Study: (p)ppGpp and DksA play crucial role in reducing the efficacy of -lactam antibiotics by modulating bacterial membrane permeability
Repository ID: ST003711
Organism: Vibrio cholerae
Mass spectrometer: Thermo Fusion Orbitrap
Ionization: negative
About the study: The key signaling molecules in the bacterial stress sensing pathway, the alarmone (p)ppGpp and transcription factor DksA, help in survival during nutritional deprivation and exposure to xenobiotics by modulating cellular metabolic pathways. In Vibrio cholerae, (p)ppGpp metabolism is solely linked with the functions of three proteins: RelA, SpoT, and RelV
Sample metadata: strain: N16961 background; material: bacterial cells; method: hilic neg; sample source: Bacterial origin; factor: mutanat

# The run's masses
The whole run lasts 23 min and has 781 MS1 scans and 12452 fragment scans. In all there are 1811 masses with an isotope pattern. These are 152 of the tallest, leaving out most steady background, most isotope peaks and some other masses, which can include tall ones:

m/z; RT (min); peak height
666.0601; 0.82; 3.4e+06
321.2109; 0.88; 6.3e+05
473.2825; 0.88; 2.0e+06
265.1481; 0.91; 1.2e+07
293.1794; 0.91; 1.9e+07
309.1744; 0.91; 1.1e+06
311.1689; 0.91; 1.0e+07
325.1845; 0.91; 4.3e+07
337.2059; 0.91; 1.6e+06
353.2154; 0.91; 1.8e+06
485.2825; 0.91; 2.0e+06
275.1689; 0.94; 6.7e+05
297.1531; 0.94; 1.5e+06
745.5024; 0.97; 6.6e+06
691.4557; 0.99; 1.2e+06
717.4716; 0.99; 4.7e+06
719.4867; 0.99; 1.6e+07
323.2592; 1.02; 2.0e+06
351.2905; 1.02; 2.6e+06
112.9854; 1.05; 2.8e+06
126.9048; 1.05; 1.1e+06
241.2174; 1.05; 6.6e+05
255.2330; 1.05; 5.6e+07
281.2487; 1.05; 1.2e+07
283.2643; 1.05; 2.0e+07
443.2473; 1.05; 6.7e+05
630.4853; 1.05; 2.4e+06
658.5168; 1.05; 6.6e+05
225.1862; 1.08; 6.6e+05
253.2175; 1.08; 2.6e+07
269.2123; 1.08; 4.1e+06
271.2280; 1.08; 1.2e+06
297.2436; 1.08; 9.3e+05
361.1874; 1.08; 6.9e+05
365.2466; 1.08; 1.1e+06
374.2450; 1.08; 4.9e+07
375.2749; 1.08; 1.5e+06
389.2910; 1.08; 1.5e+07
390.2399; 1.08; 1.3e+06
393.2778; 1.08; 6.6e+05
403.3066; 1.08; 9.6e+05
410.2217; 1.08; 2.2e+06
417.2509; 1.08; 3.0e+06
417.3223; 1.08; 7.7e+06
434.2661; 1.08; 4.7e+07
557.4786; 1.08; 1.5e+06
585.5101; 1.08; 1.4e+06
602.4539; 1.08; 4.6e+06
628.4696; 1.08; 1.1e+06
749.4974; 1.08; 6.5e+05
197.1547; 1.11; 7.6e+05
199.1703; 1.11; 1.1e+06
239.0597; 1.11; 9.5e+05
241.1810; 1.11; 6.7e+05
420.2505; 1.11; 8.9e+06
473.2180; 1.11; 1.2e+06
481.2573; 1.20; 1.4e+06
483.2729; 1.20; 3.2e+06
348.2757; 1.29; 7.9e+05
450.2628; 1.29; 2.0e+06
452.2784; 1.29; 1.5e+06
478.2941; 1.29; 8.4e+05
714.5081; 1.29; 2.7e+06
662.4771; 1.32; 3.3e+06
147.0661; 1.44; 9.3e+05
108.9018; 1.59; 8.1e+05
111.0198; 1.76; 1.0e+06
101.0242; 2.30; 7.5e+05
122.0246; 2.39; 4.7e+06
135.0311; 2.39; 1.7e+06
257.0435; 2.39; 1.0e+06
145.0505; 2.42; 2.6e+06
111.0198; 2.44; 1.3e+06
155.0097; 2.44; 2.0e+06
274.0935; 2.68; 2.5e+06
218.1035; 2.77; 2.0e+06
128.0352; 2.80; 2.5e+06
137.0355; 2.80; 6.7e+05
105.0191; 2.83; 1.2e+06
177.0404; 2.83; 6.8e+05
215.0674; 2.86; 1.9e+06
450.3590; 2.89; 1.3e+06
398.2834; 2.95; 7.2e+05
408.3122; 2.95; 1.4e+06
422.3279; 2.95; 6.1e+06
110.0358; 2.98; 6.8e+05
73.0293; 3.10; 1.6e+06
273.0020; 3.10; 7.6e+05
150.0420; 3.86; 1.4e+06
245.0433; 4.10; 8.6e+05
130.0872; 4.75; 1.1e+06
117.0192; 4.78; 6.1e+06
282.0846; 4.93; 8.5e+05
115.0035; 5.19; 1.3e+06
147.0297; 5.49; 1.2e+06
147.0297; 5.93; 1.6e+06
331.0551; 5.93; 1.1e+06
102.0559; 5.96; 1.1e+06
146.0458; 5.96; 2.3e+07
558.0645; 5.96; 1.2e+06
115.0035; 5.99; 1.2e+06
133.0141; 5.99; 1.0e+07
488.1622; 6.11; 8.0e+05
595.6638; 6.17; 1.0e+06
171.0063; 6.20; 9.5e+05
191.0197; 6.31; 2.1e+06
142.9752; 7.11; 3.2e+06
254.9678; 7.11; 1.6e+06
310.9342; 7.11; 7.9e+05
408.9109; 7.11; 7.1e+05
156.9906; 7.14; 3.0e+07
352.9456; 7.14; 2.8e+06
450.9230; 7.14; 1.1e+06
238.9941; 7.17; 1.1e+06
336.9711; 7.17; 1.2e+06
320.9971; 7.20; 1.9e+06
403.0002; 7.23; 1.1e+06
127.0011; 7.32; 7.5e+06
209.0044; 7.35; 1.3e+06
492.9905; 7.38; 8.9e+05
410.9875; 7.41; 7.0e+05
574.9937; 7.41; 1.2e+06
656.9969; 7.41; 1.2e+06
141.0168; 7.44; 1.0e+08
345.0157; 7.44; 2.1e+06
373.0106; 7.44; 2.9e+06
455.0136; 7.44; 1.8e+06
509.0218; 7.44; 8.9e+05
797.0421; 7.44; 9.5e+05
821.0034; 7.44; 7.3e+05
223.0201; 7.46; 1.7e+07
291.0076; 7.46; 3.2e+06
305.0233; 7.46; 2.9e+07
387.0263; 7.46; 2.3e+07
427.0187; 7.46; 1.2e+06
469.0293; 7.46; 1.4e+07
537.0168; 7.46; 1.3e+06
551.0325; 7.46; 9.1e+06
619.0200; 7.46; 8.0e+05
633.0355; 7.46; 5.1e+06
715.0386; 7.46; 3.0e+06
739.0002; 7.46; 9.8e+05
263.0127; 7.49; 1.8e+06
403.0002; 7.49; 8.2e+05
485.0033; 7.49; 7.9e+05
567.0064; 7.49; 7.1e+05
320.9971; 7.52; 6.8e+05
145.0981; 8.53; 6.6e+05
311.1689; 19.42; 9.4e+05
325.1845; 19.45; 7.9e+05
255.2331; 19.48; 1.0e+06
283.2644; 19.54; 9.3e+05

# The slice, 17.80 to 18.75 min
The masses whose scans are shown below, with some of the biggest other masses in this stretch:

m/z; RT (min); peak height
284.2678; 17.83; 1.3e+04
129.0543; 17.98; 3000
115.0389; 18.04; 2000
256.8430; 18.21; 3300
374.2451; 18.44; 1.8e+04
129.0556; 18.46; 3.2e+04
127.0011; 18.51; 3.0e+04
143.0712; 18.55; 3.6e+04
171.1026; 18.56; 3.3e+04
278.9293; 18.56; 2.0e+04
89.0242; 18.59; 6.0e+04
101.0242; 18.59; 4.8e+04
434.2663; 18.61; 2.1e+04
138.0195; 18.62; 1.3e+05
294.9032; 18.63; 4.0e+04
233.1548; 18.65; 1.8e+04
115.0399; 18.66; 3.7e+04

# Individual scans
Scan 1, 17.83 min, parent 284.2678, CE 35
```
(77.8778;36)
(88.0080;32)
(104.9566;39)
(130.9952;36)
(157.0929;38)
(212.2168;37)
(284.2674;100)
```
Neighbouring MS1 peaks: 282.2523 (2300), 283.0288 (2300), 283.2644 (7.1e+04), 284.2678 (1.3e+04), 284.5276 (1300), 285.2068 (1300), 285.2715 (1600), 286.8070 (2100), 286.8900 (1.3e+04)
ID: Composition C18H35O2-; not identified further. What was isolated is the M+1 isotope of that ion.

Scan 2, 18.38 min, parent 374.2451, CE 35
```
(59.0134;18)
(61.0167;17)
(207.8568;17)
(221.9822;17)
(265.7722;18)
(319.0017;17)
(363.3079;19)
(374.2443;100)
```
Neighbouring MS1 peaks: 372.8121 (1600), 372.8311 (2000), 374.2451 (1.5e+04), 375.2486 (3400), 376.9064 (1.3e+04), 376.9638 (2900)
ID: Best ion formula, uncertain: C21H32N3O3-. Another ion of the same compound would help confirm this.

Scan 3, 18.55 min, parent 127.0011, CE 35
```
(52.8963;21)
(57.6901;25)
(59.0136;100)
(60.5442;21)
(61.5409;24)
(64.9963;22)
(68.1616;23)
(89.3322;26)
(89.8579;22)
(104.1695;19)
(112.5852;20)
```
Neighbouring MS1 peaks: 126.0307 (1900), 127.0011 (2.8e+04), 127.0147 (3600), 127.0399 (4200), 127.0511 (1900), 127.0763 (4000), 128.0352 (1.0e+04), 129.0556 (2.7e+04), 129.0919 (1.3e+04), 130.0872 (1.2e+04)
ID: Best ion formula, uncertain: C3H4NaO4-. Another ion of the same compound would help confirm this. Some main peaks are unassigned, so the spectrum may be mixed.

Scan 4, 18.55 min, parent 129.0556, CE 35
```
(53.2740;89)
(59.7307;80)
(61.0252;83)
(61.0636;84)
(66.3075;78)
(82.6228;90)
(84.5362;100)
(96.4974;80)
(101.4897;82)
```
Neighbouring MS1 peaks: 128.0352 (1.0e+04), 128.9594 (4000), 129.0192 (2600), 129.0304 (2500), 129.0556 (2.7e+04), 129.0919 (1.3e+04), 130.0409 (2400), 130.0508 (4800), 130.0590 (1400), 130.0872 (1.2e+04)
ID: Composition C6H9O3-; not identified further. A better scan would help confirm this. Some main peaks are unassigned, so the spectrum may be mixed.

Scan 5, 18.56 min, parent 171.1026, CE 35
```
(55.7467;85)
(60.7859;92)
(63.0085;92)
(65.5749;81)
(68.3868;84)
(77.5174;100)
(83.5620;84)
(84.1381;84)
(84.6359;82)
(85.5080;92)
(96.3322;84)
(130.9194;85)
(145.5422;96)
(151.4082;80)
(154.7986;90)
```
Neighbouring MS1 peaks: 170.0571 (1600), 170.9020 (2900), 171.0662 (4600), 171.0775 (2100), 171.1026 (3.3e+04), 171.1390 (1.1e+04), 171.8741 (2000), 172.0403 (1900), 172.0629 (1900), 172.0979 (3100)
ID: Best ion formula, uncertain: C9H15O3-. A better scan would help confirm this. Some main peaks are unassigned, so the spectrum may be mixed.

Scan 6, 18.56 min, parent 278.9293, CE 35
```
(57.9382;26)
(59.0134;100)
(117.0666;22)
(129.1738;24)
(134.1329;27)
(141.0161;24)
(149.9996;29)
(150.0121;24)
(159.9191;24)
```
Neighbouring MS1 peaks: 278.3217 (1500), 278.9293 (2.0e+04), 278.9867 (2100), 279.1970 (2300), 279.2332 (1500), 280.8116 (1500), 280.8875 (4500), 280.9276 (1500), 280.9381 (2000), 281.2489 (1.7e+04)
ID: No formula scored well. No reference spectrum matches.

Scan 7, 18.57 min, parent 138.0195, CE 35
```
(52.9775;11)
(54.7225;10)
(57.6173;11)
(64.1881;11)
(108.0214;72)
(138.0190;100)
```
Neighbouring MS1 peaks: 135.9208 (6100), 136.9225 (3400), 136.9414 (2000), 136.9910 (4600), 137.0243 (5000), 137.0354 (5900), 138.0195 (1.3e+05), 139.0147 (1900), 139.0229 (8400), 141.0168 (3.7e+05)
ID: Composition C6H4NO3-; not identified further. A better scan would help confirm this.

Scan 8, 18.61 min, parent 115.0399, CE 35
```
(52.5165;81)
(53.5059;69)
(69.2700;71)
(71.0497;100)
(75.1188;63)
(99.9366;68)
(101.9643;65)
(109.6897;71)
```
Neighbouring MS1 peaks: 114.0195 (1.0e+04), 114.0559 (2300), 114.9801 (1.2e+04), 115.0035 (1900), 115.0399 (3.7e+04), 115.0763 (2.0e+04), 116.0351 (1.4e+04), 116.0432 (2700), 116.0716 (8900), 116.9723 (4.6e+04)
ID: Composition C5H7O3-; not identified further. A better scan would help confirm this. Some main peaks are unassigned, so the spectrum may be mixed.

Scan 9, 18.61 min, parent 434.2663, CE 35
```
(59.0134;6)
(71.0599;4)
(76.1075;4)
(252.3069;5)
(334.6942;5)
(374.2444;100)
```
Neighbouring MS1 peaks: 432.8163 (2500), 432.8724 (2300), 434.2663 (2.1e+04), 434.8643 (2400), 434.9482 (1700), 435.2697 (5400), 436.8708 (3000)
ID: Best ion formula, uncertain: C23H36N3O5-.
Assigned peaks:
374.2444: C21H32N3O3-
59.0134: C2H3O2-

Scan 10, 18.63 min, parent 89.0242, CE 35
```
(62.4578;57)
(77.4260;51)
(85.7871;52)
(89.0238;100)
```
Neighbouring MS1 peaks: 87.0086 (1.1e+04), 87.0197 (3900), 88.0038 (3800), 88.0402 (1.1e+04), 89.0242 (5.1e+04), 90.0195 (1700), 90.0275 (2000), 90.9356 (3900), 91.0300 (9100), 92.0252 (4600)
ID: Composition C3H5O3-; not identified further. Possibly formed in the source. Some main peaks are unassigned, so the spectrum may be mixed.

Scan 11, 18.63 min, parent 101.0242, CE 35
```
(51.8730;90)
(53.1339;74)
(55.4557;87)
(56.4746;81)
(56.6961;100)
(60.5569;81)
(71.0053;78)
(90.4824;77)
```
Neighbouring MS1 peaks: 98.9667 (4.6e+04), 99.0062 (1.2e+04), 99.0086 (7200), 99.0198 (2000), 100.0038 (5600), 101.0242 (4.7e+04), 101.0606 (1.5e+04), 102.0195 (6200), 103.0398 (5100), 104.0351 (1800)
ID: Composition C4H5O3-; not identified further. A better scan would help confirm this. Some main peaks are unassigned, so the spectrum may be mixed.

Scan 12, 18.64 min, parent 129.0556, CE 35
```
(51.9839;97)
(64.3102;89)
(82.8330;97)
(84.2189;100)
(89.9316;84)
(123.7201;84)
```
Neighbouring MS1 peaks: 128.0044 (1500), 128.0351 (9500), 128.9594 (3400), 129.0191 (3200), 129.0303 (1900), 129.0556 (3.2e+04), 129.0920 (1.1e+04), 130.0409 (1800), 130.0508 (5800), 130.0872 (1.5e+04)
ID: Composition C6H9O3-; not identified further. A better scan would help confirm this. Some main peaks are unassigned, so the spectrum may be mixed.

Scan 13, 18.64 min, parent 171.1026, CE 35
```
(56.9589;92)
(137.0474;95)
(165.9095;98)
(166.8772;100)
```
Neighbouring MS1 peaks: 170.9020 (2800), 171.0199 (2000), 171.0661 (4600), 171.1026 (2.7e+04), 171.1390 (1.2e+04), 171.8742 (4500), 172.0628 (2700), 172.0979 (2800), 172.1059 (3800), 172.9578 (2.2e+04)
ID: Best ion formula, uncertain: C9H15O3-. A better scan would help confirm this. Some main peaks are unassigned, so the spectrum may be mixed.

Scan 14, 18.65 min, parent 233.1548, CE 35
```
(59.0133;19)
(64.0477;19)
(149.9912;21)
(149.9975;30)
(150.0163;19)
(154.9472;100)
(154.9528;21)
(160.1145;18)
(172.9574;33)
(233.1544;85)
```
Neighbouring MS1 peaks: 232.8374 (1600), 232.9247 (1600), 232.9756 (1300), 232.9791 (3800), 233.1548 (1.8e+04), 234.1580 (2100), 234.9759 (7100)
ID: Best ion formula, uncertain: C15H21O2-. A better scan would help confirm this. Some main peaks are unassigned, so the spectrum may be mixed.

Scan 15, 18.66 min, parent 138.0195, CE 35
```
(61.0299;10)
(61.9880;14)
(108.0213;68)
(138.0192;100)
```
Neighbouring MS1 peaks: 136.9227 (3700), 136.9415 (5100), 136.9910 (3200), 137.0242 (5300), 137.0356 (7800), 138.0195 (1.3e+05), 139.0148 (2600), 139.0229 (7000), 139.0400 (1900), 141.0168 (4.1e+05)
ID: Composition C6H4NO3-; not identified further.

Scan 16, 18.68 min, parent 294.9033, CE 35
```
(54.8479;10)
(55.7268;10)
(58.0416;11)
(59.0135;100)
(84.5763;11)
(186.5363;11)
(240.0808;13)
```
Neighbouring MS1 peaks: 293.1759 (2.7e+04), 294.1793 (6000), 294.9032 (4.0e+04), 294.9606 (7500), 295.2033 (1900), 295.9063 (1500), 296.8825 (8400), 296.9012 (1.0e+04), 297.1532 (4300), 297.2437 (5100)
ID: Probably not a sample metabolite as such: salt cluster ion, C4H6O8ClK2-. A better scan would help confirm this.

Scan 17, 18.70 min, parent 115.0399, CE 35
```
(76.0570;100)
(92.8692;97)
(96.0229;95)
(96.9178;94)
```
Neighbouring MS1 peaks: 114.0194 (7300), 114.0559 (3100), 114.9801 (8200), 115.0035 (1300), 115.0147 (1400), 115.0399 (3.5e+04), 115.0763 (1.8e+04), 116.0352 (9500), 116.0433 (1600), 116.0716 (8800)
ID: Composition C5H7O3-; not identified further. A better scan would help confirm this. Some main peaks are unassigned, so the spectrum may be mixed.

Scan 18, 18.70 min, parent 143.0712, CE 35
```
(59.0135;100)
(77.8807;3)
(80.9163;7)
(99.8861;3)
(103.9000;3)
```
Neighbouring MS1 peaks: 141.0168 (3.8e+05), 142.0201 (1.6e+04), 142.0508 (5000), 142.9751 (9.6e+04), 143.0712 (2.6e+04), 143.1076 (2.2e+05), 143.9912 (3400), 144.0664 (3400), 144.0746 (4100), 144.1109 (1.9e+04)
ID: C7H11O3-; most likely C7H12O3 as [M-H]-. No structure assigned. A better scan would help confirm this. The spectrum may be mixed.
Assigned peaks:
59.0135: C2H3O2-

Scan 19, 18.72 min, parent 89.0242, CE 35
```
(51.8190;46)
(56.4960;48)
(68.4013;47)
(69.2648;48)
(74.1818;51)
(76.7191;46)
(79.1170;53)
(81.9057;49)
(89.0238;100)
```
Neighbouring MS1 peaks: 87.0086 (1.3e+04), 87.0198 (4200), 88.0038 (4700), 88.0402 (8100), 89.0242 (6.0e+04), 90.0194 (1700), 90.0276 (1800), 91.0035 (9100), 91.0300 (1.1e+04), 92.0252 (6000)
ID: Composition C3H5O3-; not identified further. Possibly formed in the source. Some main peaks are unassigned, so the spectrum may be mixed.

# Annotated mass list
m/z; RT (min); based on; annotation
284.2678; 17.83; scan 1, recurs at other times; perhaps an isotope peak of C18H35O2- (perhaps background, or a peak's tail)
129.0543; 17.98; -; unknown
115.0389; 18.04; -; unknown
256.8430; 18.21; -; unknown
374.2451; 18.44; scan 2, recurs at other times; tentatively C21H32N3O3- (perhaps background, or a peak's tail)
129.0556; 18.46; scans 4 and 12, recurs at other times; probably C6H9O3- (the spectrum may be mixed) (perhaps background, or a peak's tail)
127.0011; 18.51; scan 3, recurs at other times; tentatively C3H4NaO4- (the spectrum may be mixed) (perhaps background, or a peak's tail)
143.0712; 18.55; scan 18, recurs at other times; probably C7H12O3 [M-H]- (the spectrum may be mixed) (perhaps background, or a peak's tail)
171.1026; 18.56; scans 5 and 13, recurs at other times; tentatively C9H15O3- (the spectrum may be mixed) (perhaps background, or a peak's tail)
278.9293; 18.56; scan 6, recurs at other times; unknown (perhaps background, or a peak's tail)
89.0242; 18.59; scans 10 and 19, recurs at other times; probably C3H5O3- (the spectrum may be mixed) (perhaps background, or a peak's tail)
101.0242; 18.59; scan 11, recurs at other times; probably C4H5O3- (the spectrum may be mixed) (perhaps background, or a peak's tail)
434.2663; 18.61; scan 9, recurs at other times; tentatively C23H36N3O5- (perhaps background, or a peak's tail)
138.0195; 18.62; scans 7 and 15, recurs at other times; probably C6H4NO3- (perhaps background, or a peak's tail)
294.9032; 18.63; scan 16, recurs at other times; probably a salt cluster ion (perhaps background, or a peak's tail)
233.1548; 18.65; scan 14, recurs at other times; tentatively C15H21O2- (the spectrum may be mixed) (perhaps background, or a peak's tail)
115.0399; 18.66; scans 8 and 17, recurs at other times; probably C5H7O3- (the spectrum may be mixed) (perhaps background, or a peak's tail)